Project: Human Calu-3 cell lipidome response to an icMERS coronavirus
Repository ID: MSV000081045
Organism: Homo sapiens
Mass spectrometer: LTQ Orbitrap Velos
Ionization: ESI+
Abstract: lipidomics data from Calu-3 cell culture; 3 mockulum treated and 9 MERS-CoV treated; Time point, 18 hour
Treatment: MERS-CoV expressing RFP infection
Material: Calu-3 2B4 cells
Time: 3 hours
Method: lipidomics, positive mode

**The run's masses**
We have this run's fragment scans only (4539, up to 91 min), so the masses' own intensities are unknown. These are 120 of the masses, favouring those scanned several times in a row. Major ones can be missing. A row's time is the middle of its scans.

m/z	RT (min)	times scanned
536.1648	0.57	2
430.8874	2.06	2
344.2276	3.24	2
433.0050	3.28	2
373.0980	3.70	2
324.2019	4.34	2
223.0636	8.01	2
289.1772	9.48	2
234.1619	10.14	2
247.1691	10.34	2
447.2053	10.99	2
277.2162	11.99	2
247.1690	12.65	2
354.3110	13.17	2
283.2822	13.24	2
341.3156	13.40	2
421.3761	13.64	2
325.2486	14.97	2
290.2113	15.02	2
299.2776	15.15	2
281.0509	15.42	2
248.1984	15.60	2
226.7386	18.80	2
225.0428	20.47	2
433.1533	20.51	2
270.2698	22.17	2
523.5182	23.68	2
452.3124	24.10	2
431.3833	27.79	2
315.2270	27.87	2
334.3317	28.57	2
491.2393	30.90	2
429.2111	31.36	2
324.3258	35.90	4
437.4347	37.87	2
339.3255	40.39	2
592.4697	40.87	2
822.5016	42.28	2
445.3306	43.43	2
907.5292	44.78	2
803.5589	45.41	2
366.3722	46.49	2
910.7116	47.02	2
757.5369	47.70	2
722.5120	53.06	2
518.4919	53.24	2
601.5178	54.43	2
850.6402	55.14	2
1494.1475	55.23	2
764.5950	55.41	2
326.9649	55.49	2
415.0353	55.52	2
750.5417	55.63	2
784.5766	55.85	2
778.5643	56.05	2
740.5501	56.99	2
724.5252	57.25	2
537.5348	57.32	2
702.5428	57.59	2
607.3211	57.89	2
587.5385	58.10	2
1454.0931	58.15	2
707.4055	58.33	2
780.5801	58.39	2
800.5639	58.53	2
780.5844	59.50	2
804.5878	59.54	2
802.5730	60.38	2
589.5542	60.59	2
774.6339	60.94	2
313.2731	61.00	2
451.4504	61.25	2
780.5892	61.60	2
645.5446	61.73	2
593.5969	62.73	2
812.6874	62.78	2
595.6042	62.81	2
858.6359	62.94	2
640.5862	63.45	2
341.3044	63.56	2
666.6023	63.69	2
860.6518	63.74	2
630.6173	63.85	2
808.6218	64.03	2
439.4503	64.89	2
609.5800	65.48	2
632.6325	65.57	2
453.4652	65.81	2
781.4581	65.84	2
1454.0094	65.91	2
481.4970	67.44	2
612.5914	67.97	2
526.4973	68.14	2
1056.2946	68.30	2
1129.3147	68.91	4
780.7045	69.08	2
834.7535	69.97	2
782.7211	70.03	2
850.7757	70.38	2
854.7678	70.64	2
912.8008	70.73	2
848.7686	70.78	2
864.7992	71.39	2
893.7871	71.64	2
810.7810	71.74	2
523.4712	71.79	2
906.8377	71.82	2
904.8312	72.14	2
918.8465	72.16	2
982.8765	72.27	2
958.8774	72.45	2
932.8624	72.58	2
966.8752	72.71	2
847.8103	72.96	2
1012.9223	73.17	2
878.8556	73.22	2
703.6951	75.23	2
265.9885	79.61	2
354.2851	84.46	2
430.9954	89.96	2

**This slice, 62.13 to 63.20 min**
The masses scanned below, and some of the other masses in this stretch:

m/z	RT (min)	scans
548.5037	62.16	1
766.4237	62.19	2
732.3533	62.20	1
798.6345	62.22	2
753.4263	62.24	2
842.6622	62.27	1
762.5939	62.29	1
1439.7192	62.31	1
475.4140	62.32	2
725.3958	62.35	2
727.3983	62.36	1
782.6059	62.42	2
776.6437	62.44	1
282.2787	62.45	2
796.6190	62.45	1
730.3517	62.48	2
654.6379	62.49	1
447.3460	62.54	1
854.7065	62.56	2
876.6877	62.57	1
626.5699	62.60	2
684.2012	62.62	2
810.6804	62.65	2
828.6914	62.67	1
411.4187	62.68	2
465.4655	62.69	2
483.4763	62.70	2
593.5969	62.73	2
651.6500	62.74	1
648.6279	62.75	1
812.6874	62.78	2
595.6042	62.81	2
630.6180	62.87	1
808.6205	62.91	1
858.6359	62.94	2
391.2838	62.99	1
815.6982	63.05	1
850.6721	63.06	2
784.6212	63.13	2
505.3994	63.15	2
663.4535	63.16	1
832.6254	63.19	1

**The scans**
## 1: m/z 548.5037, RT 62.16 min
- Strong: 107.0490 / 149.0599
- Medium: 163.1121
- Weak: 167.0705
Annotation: [M+NH4]+ of C35H62O3; probably Irganox 1076, CCCCCCCCCCCCCCCCCCOC(=O)CCc1cc(C(C)(C)C)c(O)c(C(C)(C)C)c1 or a near isomer. Class: Fatty Acyls.
Assigned peaks:
- 167.0705 C9H11O3+
- 163.1121 C11H15O+
- 149.0599 C9H9O2+
- 107.0490 C7H7O+

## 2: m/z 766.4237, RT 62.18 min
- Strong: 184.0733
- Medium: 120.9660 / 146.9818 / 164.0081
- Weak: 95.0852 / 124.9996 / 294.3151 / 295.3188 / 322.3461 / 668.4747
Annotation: Low-mass fragments fit 95.0852 C7H11+.

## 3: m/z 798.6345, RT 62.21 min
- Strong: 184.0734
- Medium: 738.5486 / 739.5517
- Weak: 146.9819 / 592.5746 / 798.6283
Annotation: A weak lead: PC O-38:3, C46H88NO7P, [M+H]+. A better scan would help confirm this.
Assigned peaks:
- 798.6283 C46H89NO7P+ (precursor)
- 184.0734 C5H15NO4P+

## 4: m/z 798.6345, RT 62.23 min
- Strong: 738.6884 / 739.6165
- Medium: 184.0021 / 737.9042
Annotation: Best ion formula, uncertain: C46H89NO7P+. A better scan would help confirm this. Much of the strong signal is not assigned to this ion.

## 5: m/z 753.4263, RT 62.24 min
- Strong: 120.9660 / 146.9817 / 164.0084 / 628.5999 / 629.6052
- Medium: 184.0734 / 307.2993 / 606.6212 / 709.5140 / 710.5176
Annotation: No annotation.

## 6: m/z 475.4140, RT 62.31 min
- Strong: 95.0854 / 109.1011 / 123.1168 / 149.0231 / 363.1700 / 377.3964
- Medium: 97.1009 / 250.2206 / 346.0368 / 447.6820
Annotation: Best ion formula, uncertain: C31H55O3+. A better scan would help confirm this.

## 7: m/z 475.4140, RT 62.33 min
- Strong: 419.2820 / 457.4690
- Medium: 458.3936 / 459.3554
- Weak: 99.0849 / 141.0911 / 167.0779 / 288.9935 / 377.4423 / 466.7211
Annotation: Best ion formula, uncertain: C31H55O3+. A better scan would help confirm this. Much of the strong signal is not assigned to this ion.

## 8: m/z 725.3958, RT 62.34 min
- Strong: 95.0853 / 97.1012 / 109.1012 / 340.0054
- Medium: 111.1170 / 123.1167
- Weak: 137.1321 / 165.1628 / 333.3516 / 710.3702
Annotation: Low-mass fragments fit 137.1321 C10H17+, 123.1167 C9H15+, 111.1170 C8H15+, 109.1012 C8H13+, 97.1012 C7H13+, 95.0853 C7H11+.

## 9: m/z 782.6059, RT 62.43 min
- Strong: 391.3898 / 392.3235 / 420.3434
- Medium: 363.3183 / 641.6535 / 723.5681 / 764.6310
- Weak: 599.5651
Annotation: Ion formula C45H85NO7P+; adduct and structure open. A better scan would help confirm this.

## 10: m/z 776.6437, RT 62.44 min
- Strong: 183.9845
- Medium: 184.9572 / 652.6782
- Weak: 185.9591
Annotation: Best ion formula, uncertain: C44H89NO7P+. The selected precursor is its M+2 isotope peak.

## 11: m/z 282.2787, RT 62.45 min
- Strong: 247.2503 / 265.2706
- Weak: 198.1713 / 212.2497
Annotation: Ion formula C18H36NO+; adduct and structure open. A better scan would help confirm this. Much of the strong signal is not assigned to this ion.

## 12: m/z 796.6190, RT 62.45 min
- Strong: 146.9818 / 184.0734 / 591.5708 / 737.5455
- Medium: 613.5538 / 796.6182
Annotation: Best ion formula, uncertain: C44H88NNaO7P+.
Assigned peaks:
- 796.6182 C44H88NNaO7P+ (precursor)
- 737.5455 C41H79NaO7P+ loss of C3H9N
- 146.9818 C2H5NaO4P+

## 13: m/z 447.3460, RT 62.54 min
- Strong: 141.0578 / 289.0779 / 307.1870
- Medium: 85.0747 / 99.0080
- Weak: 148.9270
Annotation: Best ion formula, uncertain: C28H47O4+. Much of the strong signal is not assigned to this ion.

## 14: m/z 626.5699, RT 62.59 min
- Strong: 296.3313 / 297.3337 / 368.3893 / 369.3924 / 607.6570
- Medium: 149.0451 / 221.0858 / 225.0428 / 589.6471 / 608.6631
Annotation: Best ion formula, uncertain: C38H76NO5+. A better scan would help confirm this.

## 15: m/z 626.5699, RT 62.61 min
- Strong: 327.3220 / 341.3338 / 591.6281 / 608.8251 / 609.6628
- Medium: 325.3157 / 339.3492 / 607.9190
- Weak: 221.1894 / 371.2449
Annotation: Best ion formula, uncertain: C38H76NO5+. A better scan would help confirm this. Much of the strong signal is not assigned to this ion.

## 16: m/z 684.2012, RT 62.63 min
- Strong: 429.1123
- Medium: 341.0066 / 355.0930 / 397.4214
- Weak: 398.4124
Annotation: Likely siloxane background ion. A better scan would help confirm this.

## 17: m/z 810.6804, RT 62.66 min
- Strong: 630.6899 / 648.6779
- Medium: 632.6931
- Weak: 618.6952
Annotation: Likely the lipid HexCer 42:2;O2 (C48H91NO8, [M+H]+).
Assigned peaks:
- 630.6899 C44H88N+ loss of C4H4O8

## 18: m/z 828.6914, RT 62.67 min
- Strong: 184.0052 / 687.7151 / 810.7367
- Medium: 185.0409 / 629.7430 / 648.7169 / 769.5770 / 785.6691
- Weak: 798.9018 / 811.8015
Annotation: Best ion formula, uncertain: C48H94NO9+. A better scan would help confirm this. Much of the strong signal is not assigned to this ion.

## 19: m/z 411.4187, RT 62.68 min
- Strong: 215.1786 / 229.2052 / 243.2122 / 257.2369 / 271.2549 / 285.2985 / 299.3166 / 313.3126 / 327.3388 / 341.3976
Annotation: Best ion formula, uncertain: C27H55O2+. A better scan would help confirm this. Much of the strong signal is not assigned to this ion.

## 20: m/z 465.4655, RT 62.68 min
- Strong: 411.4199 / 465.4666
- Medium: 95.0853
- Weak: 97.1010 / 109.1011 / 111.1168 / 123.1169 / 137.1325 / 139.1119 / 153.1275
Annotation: Best ion formula, uncertain: C31H61O2+. Another ion of the same compound would help confirm this.
Assigned peaks:
- 465.4666 C31H61O2+ (precursor)
- 411.4199 C27H55O2+ loss of C4H6
- 153.1275 C10H17O+
- 139.1119 C9H15O+
- 137.1325 C10H17+
- 123.1169 C9H15+
- 111.1168 C8H15+
- 109.1011 C8H13+
- 97.1010 C7H13+
- 95.0853 C7H11+

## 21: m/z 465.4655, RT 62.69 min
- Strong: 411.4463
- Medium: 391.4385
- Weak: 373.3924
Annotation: Best ion formula, uncertain: C31H61O2+. Another ion of the same compound would help confirm this. Much of the strong signal is not assigned to this ion.

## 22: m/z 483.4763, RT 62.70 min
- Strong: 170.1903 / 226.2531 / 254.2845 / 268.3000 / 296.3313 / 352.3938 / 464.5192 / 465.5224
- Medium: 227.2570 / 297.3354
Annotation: Best ion formula, uncertain: C31H63O3+. A better scan would help confirm this.

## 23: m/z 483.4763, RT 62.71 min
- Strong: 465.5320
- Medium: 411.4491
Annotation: Best ion formula, uncertain: C31H63O3+. A better scan would help confirm this. Much of the strong signal is not assigned to this ion.

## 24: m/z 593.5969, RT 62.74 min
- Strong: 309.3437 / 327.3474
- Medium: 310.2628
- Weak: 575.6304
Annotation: Best ion formula, uncertain: C38H77N2O2+. A better scan would help confirm this. Much of the strong signal is not assigned to this ion.

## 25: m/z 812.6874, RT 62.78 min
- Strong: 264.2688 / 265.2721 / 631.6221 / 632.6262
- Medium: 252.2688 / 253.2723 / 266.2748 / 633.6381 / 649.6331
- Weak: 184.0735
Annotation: Best ion formula, uncertain: C48H92NO8+. The selected precursor is its M+2 isotope peak.

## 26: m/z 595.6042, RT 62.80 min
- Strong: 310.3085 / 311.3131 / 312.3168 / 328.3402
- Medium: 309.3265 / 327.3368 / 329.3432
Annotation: Best ion formula, uncertain: C38H77N2O2+. The selected precursor is its M+2 isotope peak.

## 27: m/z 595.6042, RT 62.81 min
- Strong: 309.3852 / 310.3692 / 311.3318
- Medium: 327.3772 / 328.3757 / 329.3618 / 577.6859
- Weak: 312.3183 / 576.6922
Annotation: Best ion formula, uncertain: C38H77N2O2+. The selected precursor is its M+2 isotope peak.

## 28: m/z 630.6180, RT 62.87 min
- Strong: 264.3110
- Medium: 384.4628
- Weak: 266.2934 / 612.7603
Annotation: Ion formula C42H80NO2+; adduct and structure open. A better scan would help confirm this. Much of the strong signal is not assigned to this ion.

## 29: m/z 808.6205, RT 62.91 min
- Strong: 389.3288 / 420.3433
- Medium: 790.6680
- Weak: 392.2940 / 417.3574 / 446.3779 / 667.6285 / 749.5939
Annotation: Best ion formula, uncertain: C47H87NO7P+. A better scan would help confirm this.

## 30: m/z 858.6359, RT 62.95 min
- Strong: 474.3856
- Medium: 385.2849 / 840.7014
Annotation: Ion formula C51H89NO7P+; adduct and structure open. Class: Glycerophospholipids. A better scan would help confirm this.
Assigned peaks:
- 385.2849 C22H42O3P+

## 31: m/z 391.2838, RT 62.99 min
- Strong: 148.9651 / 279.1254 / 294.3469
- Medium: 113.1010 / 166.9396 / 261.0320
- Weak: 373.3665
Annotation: Best ion formula, uncertain: C24H39O4+. A better scan would help confirm this. Much of the strong signal is not assigned to this ion.

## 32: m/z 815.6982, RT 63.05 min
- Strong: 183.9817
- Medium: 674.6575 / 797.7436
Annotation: Best ion formula, uncertain: C47H96N2O6P+. Much of the strong signal is not assigned to this ion.

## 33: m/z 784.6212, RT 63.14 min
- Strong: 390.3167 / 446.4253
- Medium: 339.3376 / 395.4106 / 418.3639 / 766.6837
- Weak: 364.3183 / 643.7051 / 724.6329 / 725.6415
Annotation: [M+H]+ of PE O-40:3, C45H86NO7P. A better scan would help confirm this.
Assigned peaks:
- 390.3167 C28H40N+

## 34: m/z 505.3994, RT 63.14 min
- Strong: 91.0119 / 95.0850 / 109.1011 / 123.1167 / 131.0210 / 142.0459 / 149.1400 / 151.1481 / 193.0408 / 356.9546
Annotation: Best ion formula, uncertain: C30H53N2O4+. A better scan would help confirm this.
Assigned peaks:
- 151.1481 C11H19+
- 123.1167 C9H15+
- 109.1011 C8H13+
- 95.0850 C7H11+

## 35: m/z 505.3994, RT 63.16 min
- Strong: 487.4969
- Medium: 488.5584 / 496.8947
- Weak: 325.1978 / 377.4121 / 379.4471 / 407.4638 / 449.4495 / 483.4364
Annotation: Best ion formula, uncertain: C30H53N2O4+. A better scan would help confirm this.

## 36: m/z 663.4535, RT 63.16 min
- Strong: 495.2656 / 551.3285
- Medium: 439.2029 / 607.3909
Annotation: [M+H]+ of C42H63O4P; probably Tris(2,4-di-tert-butylphenyl)phosphate, CC(C)(C)c1ccc(OP(=O)(Oc2ccc(C(C)(C)C)cc2C(C)(C)C)Oc2ccc(C(C)(C)C)cc2C(C)(C)C)c(C(C)(C)C)c1 or a near isomer. Class: Organic phosphoric acids and derivatives.
Structure candidates for C42H63O4P [M+H]+, most likely first:
- 0.40 Tris(2,4-di-tert-butylphenyl)phosphate, CC(C)(C)c1ccc(OP(=O)(Oc2ccc(C(C)(C)C)cc2C(C)(C)C)Oc2ccc(C(C)(C)C)cc2C(C)(C)C)c(C(C)(C)C)c1
- 0.04 tris(3,5-ditert-butylphenyl) phosphate, CC(C)(C)c1cc(OP(=O)(Oc2cc(C(C)(C)C)cc(C(C)(C)C)c2)Oc2cc(C(C)(C)C)cc(C(C)(C)C)c2)cc(C(C)(C)C)c1
- 0.56 something else
Assigned peaks:
- 607.3909 C38H56O4P+ loss of C4H8
- 551.3285 C34H48O4P+ loss of C8H16
- 495.2656 C30H40O4P+ loss of C12H24
- 439.2029 C26H32O4P+

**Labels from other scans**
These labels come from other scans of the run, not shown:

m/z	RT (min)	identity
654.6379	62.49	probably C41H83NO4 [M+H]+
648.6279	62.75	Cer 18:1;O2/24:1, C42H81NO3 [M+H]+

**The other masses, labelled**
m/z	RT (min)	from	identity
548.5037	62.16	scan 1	likely Irganox 1076 or an isomer, C35H62O3 [M+NH4]+, usually a lab contaminant
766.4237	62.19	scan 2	no label
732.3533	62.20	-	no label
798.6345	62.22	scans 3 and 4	tentatively PC O-38:3, C46H88NO7P [M+H]+
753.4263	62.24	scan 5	no label
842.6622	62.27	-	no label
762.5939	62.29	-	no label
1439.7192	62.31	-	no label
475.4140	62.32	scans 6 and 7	tentatively C31H55O3+
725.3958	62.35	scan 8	no label
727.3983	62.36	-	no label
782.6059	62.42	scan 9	probably C45H85NO7P+
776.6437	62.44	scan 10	perhaps an isotope peak of C44H89NO7P+
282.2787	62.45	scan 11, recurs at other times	probably C18H36NO+ (the spectrum may be mixed) (perhaps background, or a peak's tail)
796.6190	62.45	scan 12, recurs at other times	tentatively C44H88NNaO7P+ (perhaps background, or a peak's tail)
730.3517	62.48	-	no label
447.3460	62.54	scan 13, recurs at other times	tentatively C28H47O4+ (the spectrum may be mixed) (perhaps background, or a peak's tail)
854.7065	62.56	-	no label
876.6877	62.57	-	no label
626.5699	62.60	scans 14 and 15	tentatively C38H76NO5+
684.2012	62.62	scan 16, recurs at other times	probably a siloxane background ion (perhaps background, or a peak's tail)
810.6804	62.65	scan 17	likely HexCer 42:2;O2, C48H91NO8 [M+H]+
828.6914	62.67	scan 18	tentatively C48H94NO9+ (the spectrum may be mixed)
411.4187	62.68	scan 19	tentatively C27H55O2+ (the spectrum may be mixed)
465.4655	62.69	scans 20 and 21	tentatively C31H61O2+
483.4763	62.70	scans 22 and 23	tentatively C31H63O3+
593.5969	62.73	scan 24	tentatively C38H77N2O2+ (the spectrum may be mixed)
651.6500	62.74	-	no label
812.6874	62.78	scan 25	perhaps an isotope peak of C48H92NO8+
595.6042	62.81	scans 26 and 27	perhaps an isotope peak of C38H77N2O2+
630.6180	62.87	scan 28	probably C42H80NO2+ (the spectrum may be mixed)
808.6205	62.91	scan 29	tentatively C47H87NO7P+
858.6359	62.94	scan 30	probably C51H89NO7P+
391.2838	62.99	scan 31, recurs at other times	tentatively C24H39O4+ (the spectrum may be mixed) (perhaps background, or a peak's tail)
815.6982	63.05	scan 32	tentatively C47H96N2O6P+ (the spectrum may be mixed)
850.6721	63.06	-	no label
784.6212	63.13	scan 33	likely PE O-40:3, C45H86NO7P [M+H]+
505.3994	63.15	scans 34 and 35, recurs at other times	tentatively C30H53N2O4+ (perhaps background, or a peak's tail)
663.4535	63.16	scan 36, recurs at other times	likely Tris(2,4-di-tert-butylphenyl)phosphate or an isomer, C42H63O4P [M+H]+, usually a lab contaminant (perhaps background, or a peak's tail)
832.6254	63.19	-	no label